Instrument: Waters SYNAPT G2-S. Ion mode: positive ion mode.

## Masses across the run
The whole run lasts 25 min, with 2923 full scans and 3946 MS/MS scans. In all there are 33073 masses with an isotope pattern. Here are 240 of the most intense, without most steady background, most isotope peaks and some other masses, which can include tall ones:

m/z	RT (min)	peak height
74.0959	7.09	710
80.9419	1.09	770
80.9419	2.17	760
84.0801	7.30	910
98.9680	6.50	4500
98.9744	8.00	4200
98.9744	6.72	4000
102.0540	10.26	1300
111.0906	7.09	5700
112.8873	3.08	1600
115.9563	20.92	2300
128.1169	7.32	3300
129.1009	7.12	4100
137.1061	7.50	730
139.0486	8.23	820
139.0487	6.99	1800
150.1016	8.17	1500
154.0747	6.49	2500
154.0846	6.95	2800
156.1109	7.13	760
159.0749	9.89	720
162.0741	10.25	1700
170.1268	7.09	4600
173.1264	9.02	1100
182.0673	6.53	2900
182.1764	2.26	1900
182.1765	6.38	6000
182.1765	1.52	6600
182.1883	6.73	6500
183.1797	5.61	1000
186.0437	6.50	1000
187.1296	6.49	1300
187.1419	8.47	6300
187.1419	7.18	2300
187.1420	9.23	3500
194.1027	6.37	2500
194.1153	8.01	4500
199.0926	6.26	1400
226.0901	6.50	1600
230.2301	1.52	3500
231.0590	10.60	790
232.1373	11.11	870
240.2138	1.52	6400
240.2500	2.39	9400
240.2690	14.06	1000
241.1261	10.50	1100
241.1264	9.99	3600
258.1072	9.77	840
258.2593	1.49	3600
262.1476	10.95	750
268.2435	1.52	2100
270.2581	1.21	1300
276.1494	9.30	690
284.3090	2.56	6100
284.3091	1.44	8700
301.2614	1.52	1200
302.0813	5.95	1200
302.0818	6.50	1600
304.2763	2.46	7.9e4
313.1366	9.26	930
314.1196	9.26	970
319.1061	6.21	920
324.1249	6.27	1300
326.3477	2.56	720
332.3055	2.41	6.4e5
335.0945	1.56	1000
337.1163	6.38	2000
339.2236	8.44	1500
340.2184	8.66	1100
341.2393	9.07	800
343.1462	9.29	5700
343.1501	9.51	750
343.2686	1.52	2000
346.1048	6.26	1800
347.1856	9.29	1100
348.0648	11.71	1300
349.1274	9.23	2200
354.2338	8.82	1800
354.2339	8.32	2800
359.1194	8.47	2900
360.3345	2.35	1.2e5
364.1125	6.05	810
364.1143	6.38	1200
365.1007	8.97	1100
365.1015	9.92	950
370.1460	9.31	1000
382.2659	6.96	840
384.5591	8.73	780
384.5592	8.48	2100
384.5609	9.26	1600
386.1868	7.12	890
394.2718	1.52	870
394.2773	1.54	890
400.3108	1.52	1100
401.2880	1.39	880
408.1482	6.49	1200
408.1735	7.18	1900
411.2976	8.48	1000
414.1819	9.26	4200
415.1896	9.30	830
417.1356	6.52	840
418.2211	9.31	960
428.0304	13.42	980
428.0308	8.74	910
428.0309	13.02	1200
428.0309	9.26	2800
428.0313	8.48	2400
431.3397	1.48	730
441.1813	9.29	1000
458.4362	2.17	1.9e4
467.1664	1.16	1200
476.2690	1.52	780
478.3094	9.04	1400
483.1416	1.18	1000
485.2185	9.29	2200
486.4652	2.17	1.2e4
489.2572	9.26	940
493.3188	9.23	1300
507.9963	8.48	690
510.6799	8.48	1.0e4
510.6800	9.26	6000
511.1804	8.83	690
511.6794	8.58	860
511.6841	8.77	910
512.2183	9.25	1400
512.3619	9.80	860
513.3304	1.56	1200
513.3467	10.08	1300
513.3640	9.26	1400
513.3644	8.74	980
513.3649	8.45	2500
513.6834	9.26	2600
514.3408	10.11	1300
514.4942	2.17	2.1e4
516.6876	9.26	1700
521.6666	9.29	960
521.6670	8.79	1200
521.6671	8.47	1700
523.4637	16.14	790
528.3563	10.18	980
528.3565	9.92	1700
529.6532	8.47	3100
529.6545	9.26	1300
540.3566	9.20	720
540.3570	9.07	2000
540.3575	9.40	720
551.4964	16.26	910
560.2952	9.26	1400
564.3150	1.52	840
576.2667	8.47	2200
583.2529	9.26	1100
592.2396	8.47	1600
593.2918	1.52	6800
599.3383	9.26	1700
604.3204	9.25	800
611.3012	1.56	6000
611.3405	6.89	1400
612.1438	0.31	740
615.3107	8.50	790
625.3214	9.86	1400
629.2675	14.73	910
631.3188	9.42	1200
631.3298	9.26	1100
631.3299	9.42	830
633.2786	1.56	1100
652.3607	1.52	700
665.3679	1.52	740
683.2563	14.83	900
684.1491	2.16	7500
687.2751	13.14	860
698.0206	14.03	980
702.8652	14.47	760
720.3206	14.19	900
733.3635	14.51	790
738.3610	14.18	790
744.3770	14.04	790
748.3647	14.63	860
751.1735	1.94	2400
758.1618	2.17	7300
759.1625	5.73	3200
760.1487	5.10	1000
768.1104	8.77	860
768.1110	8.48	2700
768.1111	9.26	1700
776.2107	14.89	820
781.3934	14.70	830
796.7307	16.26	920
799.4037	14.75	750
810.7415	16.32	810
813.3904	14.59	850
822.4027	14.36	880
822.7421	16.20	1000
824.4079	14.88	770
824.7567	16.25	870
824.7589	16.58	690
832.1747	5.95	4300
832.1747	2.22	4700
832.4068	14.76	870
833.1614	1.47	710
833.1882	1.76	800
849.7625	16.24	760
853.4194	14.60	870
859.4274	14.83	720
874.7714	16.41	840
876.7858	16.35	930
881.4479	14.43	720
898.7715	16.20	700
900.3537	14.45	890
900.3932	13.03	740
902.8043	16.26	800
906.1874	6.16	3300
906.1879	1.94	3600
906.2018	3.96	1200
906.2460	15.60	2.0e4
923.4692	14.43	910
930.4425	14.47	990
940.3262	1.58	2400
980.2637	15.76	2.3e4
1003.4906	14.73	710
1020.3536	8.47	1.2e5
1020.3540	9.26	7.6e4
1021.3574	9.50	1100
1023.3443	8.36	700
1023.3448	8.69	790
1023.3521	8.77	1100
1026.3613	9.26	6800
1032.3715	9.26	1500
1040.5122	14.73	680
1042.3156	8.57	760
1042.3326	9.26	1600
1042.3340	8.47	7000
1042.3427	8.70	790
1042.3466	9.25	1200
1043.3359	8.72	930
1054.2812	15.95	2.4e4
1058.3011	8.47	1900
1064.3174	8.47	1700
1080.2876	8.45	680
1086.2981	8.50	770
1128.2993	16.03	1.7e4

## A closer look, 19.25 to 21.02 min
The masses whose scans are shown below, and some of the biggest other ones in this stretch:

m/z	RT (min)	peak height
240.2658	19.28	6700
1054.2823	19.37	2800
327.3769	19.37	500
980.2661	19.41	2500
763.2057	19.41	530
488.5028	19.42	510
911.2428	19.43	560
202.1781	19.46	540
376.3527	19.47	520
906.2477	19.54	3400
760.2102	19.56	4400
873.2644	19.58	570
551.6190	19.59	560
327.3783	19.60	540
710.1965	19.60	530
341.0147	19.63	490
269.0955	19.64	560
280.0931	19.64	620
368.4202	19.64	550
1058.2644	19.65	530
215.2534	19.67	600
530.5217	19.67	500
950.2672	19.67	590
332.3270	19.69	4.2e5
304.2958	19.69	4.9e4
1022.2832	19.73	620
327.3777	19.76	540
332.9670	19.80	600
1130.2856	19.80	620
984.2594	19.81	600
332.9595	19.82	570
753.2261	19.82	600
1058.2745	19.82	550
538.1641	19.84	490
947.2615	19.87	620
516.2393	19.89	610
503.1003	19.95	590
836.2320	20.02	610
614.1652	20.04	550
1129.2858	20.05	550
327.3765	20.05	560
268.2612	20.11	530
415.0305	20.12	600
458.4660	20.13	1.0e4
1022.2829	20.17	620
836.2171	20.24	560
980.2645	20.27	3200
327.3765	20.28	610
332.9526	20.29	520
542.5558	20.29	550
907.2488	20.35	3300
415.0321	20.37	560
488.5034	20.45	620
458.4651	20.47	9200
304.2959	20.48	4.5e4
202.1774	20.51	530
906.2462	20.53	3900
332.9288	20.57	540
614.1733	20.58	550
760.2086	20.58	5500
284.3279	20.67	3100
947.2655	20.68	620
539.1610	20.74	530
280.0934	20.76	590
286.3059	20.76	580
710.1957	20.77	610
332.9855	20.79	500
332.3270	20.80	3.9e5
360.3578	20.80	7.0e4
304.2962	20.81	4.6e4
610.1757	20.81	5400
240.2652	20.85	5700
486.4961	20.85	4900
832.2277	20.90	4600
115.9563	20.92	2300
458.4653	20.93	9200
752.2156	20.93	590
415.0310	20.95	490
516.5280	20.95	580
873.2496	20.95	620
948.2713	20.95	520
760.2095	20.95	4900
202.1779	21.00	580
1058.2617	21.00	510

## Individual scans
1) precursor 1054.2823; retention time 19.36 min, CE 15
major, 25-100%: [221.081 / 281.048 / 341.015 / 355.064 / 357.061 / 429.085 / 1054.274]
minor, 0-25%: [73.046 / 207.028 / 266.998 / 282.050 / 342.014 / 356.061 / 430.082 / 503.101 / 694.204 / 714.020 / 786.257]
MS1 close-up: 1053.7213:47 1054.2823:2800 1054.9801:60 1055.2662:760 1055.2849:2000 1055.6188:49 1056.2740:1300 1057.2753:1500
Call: Reads as siloxane background ion. A better scan would help confirm this.

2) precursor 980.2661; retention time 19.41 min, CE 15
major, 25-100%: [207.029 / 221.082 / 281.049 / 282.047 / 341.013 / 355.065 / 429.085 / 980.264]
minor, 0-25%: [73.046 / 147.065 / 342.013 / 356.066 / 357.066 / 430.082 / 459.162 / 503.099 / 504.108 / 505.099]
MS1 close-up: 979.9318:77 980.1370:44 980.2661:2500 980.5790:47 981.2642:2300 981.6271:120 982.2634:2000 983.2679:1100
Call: Reads as siloxane background ion. A better scan would help confirm this.

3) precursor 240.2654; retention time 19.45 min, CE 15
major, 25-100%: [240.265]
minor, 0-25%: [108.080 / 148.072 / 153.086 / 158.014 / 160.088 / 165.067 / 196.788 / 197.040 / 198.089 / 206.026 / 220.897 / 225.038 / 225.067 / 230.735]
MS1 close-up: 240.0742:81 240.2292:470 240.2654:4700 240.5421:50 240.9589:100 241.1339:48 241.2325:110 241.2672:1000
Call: Ion formula probably C16H34N+. May be an in-source fragment.

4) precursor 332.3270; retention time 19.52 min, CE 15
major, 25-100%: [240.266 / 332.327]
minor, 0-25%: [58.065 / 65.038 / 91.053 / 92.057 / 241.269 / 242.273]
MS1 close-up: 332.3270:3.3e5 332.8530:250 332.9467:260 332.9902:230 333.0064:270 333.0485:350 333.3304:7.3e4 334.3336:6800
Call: [M]+ of C23H42N; probably Benzyl-dimethyl-tetradecylammonium, CCCCCCCCCCCCCC[N+](C)(C)Cc1ccccc1 or a near isomer. Class: Benzene and substituted derivatives. A better scan would help confirm this.
Fragment ions:
  m/z 91.053 C7H7+
  m/z 240.266 C16H34N+ (loss of C7H8)
  m/z 332.327 C23H42N+ precursor

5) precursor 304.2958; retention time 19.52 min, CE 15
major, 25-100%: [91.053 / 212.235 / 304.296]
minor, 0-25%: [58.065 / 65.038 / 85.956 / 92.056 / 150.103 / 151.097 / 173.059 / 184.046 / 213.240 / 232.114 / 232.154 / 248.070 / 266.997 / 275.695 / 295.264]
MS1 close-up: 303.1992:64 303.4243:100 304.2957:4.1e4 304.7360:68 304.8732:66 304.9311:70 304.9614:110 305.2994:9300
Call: [M]+ of C21H38N; probably Benzododecinium, CCCCCCCCCCCC[N+](C)(C)Cc1ccccc1 or a near isomer. Class: Benzene and substituted derivatives. A better scan would help confirm this.
Fragment ions:
  m/z 91.053 C7H7+
  m/z 212.235 C14H30N+ (loss of C7H8)
  m/z 304.296 C21H38N+ precursor

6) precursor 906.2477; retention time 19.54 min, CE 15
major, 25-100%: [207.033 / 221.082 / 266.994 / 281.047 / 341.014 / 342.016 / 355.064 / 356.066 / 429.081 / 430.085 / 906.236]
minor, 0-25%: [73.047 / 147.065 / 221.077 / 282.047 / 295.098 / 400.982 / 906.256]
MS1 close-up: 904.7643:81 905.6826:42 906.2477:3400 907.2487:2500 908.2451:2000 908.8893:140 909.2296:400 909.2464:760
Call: Reads as siloxane background ion. A better scan would help confirm this.

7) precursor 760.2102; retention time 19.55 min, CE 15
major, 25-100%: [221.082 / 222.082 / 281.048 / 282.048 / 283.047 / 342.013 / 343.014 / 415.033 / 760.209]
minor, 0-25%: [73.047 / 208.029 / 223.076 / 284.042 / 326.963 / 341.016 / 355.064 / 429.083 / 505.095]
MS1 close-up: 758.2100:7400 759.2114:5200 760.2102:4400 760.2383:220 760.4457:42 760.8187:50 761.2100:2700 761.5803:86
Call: Reads as siloxane background ion.

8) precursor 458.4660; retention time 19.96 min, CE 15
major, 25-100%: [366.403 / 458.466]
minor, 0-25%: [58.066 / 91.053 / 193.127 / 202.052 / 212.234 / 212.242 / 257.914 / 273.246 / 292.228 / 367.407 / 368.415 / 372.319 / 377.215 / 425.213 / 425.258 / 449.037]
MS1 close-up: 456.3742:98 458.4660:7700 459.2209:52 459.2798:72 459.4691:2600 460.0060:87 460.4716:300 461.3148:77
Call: Ion formula probably C32H60N+. A better scan would help confirm this.

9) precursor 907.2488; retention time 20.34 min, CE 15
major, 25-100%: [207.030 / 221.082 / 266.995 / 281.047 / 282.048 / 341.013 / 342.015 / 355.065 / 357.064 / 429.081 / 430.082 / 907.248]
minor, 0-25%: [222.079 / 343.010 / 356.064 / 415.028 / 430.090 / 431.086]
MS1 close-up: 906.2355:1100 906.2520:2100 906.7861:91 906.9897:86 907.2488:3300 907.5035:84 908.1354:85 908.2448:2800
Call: Reads as siloxane background ion. A better scan would help confirm this.

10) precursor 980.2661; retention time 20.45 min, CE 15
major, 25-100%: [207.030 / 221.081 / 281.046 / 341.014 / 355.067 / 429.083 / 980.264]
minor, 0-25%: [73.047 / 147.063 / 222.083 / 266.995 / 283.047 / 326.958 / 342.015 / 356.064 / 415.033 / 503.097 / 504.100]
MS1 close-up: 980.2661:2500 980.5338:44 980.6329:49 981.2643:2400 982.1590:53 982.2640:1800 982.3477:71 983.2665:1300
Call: Reads as siloxane background ion. A better scan would help confirm this.

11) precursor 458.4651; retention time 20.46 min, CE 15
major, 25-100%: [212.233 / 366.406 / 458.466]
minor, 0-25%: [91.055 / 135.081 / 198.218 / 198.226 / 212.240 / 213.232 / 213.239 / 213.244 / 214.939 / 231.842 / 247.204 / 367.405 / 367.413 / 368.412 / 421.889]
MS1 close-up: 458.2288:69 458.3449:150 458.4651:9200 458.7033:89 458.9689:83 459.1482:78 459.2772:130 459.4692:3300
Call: Ion formula probably C32H60N+. A better scan would help confirm this.
Structure candidates for C32H60N [M]+, most likely first:
  benzyl-didodecyl-methylazanium, CCCCCCCCCCCC[N+](C)(CCCCCCCCCCCC)Cc1ccccc1 (0.24)
  benzyl-dimethyl-tricosylazanium, CCCCCCCCCCCCCCCCCCCCCCC[N+](C)(C)Cc1ccccc1 (0.11)
  not listed (0.65)
Fragment ions:
  m/z 91.055 C7H7+
  m/z 366.406 C25H52N+ (loss of C7H8)
  m/z 458.466 C32H60N+ precursor

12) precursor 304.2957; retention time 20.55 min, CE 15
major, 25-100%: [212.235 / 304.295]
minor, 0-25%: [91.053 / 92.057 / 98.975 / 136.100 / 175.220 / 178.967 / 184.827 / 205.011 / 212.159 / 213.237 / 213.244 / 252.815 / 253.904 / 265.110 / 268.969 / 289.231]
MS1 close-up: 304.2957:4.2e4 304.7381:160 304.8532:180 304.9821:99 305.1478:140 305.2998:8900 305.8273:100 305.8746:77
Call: [M]+ of C21H38N; probably Benzododecinium, CCCCCCCCCCCC[N+](C)(C)Cc1ccccc1 or a near isomer. Class: Benzene and substituted derivatives. A better scan would help confirm this.
Fragment ions:
  m/z 91.053 C7H7+
  m/z 212.235 C14H30N+ (loss of C7H8)
  m/z 304.295 C21H38N+ precursor

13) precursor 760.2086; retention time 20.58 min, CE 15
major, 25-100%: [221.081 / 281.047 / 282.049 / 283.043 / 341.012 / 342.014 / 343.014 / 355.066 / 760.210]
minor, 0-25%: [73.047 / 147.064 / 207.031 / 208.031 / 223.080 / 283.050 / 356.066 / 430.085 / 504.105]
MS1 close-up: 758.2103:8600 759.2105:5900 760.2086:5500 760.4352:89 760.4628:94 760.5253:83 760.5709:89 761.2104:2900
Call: Reads as siloxane background ion. A better scan would help confirm this.

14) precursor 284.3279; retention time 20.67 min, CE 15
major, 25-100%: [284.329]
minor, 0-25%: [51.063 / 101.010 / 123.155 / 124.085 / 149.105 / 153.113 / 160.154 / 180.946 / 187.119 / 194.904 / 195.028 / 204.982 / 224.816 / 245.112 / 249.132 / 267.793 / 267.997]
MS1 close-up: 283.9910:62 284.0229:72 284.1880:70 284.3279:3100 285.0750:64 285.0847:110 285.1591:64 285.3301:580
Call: Unassigned.

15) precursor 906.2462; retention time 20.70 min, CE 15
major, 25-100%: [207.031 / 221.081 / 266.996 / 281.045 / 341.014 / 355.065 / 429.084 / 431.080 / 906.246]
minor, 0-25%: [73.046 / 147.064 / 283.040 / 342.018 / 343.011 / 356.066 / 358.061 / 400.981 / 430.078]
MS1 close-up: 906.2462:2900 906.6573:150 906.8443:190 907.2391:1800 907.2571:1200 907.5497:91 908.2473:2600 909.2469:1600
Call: Reads as siloxane background ion. A better scan would help confirm this.

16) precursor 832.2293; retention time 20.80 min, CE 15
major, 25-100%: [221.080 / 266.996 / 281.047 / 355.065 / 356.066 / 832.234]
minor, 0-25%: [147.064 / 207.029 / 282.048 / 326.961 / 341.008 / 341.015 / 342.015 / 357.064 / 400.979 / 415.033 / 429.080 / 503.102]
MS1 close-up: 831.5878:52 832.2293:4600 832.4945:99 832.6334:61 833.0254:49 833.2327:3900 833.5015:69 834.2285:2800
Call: Reads as siloxane background ion.

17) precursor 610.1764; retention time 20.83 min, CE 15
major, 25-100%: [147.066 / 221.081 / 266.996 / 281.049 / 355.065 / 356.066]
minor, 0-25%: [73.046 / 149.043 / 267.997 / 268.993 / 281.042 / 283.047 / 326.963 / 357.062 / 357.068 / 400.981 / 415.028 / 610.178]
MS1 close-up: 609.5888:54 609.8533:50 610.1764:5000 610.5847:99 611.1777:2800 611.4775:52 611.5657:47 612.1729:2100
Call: Reads as siloxane background ion. A better scan would help confirm this.

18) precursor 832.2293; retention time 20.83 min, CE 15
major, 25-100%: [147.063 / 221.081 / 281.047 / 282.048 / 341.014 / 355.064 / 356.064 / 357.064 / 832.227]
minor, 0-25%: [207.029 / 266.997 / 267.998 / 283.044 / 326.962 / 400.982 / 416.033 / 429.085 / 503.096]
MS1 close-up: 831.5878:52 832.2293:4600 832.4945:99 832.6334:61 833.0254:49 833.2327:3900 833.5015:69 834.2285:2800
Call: Reads as siloxane background ion.

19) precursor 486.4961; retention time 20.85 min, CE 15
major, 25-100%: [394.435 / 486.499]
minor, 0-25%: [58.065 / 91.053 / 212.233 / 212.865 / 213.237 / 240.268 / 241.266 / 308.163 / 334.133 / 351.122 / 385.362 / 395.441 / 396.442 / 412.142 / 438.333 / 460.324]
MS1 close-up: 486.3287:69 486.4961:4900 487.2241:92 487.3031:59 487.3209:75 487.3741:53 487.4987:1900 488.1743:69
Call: Likely formula C34H64N ([M]+, ion C34H64N+). Class: Benzene and substituted derivatives. A better scan would help confirm this.
Structure candidates for C34H64N [M]+, most likely first:
  benzyl-methyl-di(tridecyl)azanium, CCCCCCCCCCCCC[N+](C)(CCCCCCCCCCCCC)Cc1ccccc1 (0.16)
  CCCCCCCCCCCCCC[N+](C)(CCCCCCCCCCCC)Cc1ccccc1 (in silico) (0.12)
  not listed (0.72)
Fragment ions:
  m/z 91.053 C7H7+
  m/z 240.268 C16H34N+
  m/z 394.435 C27H56N+ (loss of C7H8)
  m/z 486.499 C34H64N+ precursor

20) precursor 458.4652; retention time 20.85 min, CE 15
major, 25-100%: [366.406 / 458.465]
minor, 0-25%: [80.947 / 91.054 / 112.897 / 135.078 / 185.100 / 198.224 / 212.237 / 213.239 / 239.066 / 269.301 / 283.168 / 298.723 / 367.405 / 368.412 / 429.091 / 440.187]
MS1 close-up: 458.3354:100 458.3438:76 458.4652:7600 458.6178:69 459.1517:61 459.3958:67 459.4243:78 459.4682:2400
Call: Likely formula C32H60N ([M]+, ion C32H60N+). A better scan would help confirm this.
Structure candidates for C32H60N [M]+, most likely first:
  benzyl-didodecyl-methylazanium, CCCCCCCCCCCC[N+](C)(CCCCCCCCCCCC)Cc1ccccc1 (0.28)
  benzyl-dimethyl-tricosylazanium, CCCCCCCCCCCCCCCCCCCCCCC[N+](C)(C)Cc1ccccc1 (0.13)
  not listed (0.59)
Fragment ions:
  m/z 212.237 C14H30N+
  m/z 366.406 C25H52N+ (loss of C7H8)

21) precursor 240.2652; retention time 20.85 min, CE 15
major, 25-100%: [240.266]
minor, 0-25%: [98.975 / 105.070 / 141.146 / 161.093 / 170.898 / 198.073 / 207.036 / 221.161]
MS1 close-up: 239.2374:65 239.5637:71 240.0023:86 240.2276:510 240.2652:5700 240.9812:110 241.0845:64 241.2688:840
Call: The ion is C16H34N+. May be an in-source fragment.

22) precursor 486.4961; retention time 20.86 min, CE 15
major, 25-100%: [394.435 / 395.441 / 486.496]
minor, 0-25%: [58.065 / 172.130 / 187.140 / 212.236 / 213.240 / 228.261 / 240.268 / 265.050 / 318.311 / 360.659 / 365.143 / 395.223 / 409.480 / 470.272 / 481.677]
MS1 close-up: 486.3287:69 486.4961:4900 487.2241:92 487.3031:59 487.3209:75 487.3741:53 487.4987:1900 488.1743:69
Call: Likely formula C34H64N ([M]+, ion C34H64N+). Class: Benzene and substituted derivatives. A better scan would help confirm this.
Structure candidates for C34H64N [M]+, most likely first:
  benzyl-methyl-di(tridecyl)azanium, CCCCCCCCCCCCC[N+](C)(CCCCCCCCCCCCC)Cc1ccccc1 (0.16)
  CCCCCCCCCCCCCC[N+](C)(CCCCCCCCCCCC)Cc1ccccc1 (in silico) (0.12)
  not listed (0.72)
Fragment ions:
  m/z 58.065 C3H8N+
  m/z 212.236 C14H30N+
  m/z 240.268 C16H34N+
  m/z 318.311 C22H40N+
  m/z 394.435 C27H56N+ (loss of C7H8)
  m/z 486.496 C34H64N+ precursor

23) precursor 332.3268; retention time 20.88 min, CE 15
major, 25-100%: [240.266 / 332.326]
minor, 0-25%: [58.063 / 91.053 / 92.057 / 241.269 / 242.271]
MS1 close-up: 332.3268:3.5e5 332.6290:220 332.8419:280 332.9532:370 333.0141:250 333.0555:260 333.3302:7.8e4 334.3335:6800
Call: [M]+ of C23H42N; probably Benzyl-dimethyl-tetradecylammonium, CCCCCCCCCCCCCC[N+](C)(C)Cc1ccccc1 or a near isomer. Class: Benzene and substituted derivatives. A better scan would help confirm this.
Fragment ions:
  m/z 91.053 C7H7+
  m/z 240.266 C16H34N+ (loss of C7H8)
  m/z 332.326 C23H42N+ precursor

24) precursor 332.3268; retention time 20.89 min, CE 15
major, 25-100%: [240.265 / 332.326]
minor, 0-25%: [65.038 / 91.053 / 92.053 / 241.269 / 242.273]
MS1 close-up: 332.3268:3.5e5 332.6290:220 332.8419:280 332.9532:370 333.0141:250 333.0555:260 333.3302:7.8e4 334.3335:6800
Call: [M]+ of C23H42N; probably Benzyl-dimethyl-tetradecylammonium, CCCCCCCCCCCCCC[N+](C)(C)Cc1ccccc1 or a near isomer. Class: Benzene and substituted derivatives. A better scan would help confirm this.
Fragment ions:
  m/z 91.053 C7H7+
  m/z 240.265 C16H34N+ (loss of C7H8)
  m/z 332.326 C23H42N+ precursor

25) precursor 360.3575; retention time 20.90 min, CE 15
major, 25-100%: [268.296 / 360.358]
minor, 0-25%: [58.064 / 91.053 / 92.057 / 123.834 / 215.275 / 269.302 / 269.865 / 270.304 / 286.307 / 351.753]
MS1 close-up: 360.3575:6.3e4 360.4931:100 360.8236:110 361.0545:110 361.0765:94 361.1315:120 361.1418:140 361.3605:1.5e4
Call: [M]+ of C25H46N; probably Cetalkonium, CCCCCCCCCCCCCCCC[N+](C)(C)Cc1ccccc1 or a near isomer. Class: Benzene and substituted derivatives.
Fragment ions:
  m/z 91.053 C7H7+
  m/z 268.296 C18H38N+ (loss of C7H8)
  m/z 360.358 C25H46N+ precursor

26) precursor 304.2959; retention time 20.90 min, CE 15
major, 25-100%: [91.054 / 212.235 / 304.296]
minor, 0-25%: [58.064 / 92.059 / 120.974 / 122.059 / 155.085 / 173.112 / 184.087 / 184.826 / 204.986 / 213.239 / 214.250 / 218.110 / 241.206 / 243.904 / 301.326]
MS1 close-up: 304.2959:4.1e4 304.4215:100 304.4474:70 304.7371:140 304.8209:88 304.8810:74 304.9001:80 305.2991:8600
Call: [M]+ of C21H38N; a weak lead is Benzododecinium, CCCCCCCCCCCC[N+](C)(C)Cc1ccccc1 or something close to it. Class: Benzene and substituted derivatives.
Fragment ions:
  m/z 91.054 C7H7+
  m/z 212.235 C14H30N+ (loss of C7H8)
  m/z 304.296 C21H38N+ precursor

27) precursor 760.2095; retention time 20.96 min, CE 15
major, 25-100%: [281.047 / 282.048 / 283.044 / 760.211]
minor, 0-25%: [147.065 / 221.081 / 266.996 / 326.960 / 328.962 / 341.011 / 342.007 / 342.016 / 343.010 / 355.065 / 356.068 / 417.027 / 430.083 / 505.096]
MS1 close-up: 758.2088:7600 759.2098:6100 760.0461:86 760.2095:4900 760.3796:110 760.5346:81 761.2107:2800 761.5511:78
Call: Reads as siloxane background ion.

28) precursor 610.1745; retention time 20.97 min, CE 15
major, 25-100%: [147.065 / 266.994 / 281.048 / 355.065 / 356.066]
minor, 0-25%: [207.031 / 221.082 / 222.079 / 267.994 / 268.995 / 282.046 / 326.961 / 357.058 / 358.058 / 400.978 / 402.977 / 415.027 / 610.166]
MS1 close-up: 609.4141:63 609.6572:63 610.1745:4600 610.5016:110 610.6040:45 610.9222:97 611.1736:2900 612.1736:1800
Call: Reads as siloxane background ion. A better scan would help confirm this.

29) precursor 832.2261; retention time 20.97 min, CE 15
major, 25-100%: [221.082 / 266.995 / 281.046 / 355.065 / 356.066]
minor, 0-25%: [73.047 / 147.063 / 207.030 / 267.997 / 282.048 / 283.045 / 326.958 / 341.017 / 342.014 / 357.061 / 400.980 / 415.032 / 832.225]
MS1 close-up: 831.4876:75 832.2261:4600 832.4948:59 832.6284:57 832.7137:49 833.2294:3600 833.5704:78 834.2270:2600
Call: Reads as siloxane background ion.

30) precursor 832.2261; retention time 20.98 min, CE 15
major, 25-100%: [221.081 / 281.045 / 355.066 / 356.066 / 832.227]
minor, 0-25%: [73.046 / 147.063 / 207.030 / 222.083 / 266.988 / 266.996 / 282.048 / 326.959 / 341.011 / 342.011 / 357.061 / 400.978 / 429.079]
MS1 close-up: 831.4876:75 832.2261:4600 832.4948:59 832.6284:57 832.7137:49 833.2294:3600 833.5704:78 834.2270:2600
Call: Reads as siloxane background ion.

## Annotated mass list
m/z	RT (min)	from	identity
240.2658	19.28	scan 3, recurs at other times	tentatively C16H34N+ (perhaps background, or a peak's tail)
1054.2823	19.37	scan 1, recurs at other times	probably a siloxane background ion (perhaps background, or a peak's tail)
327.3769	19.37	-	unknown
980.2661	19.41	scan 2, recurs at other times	probably a siloxane background ion (perhaps background, or a peak's tail)
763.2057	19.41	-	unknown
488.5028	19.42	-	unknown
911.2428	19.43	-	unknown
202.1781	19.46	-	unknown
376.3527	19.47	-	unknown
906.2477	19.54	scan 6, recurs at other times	probably a siloxane background ion (perhaps background, or a peak's tail)
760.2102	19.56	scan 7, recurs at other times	probably a siloxane background ion (perhaps background, or a peak's tail)
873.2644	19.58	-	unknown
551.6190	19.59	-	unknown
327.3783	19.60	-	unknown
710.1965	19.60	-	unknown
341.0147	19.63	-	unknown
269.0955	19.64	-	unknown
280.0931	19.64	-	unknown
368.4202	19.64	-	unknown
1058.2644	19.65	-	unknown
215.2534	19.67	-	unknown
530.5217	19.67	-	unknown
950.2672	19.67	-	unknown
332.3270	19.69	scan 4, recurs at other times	likely Benzyl-dimethyl-tetradecylammonium or an isomer, C23H42N [M]+, usually a lab contaminant (perhaps background, or a peak's tail)
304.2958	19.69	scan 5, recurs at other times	likely Benzododecinium or an isomer, C21H38N [M]+, usually a lab contaminant (perhaps background, or a peak's tail)
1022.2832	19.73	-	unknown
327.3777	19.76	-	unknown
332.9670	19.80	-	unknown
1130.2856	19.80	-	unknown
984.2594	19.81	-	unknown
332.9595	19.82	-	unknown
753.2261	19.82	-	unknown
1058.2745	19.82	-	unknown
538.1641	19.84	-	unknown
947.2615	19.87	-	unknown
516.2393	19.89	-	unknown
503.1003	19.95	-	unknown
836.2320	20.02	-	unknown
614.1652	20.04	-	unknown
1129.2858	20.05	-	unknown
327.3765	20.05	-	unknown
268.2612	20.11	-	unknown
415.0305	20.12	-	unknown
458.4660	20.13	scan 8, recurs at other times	tentatively C32H60N+ (perhaps background, or a peak's tail)
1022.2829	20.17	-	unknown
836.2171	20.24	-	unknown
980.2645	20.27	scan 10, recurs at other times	probably a siloxane background ion (perhaps background, or a peak's tail)
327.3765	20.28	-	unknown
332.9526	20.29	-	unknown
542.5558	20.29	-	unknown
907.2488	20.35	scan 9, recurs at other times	probably a siloxane background ion (perhaps background, or a peak's tail)
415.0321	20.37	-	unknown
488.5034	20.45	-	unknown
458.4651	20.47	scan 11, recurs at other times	tentatively C32H60N+ (perhaps background, or a peak's tail)
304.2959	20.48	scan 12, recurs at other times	likely Benzododecinium or an isomer, C21H38N [M]+, usually a lab contaminant (perhaps background, or a peak's tail)
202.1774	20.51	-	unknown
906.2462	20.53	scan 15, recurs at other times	probably a siloxane background ion (perhaps background, or a peak's tail)
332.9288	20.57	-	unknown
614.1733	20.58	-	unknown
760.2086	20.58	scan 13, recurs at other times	probably a siloxane background ion (perhaps background, or a peak's tail)
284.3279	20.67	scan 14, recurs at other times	unknown (perhaps background, or a peak's tail)
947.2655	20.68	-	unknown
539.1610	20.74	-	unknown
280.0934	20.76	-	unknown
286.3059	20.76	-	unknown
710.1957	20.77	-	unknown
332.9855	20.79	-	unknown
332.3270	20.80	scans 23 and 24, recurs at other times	likely Benzyl-dimethyl-tetradecylammonium or an isomer, C23H42N [M]+, usually a lab contaminant (perhaps background, or a peak's tail)
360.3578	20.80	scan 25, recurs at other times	likely Cetalkonium or an isomer, C25H46N [M]+, usually a lab contaminant (perhaps background, or a peak's tail)
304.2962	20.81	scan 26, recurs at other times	tentatively Benzododecinium or an isomer, C21H38N [M]+, usually a lab contaminant (perhaps background, or a peak's tail)
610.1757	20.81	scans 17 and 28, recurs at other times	probably a siloxane background ion (perhaps background, or a peak's tail)
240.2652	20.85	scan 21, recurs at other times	probably C16H34N+ (perhaps background, or a peak's tail)
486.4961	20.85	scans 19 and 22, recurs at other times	probably C34H64N [M]+ (perhaps background, or a peak's tail)
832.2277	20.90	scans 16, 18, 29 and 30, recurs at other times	probably a siloxane background ion (perhaps background, or a peak's tail)
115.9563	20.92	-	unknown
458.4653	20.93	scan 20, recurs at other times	probably C32H60N [M]+ (perhaps background, or a peak's tail)
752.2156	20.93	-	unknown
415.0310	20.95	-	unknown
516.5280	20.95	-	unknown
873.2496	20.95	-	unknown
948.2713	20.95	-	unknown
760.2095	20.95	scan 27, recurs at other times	probably a siloxane background ion (perhaps background, or a peak's tail)
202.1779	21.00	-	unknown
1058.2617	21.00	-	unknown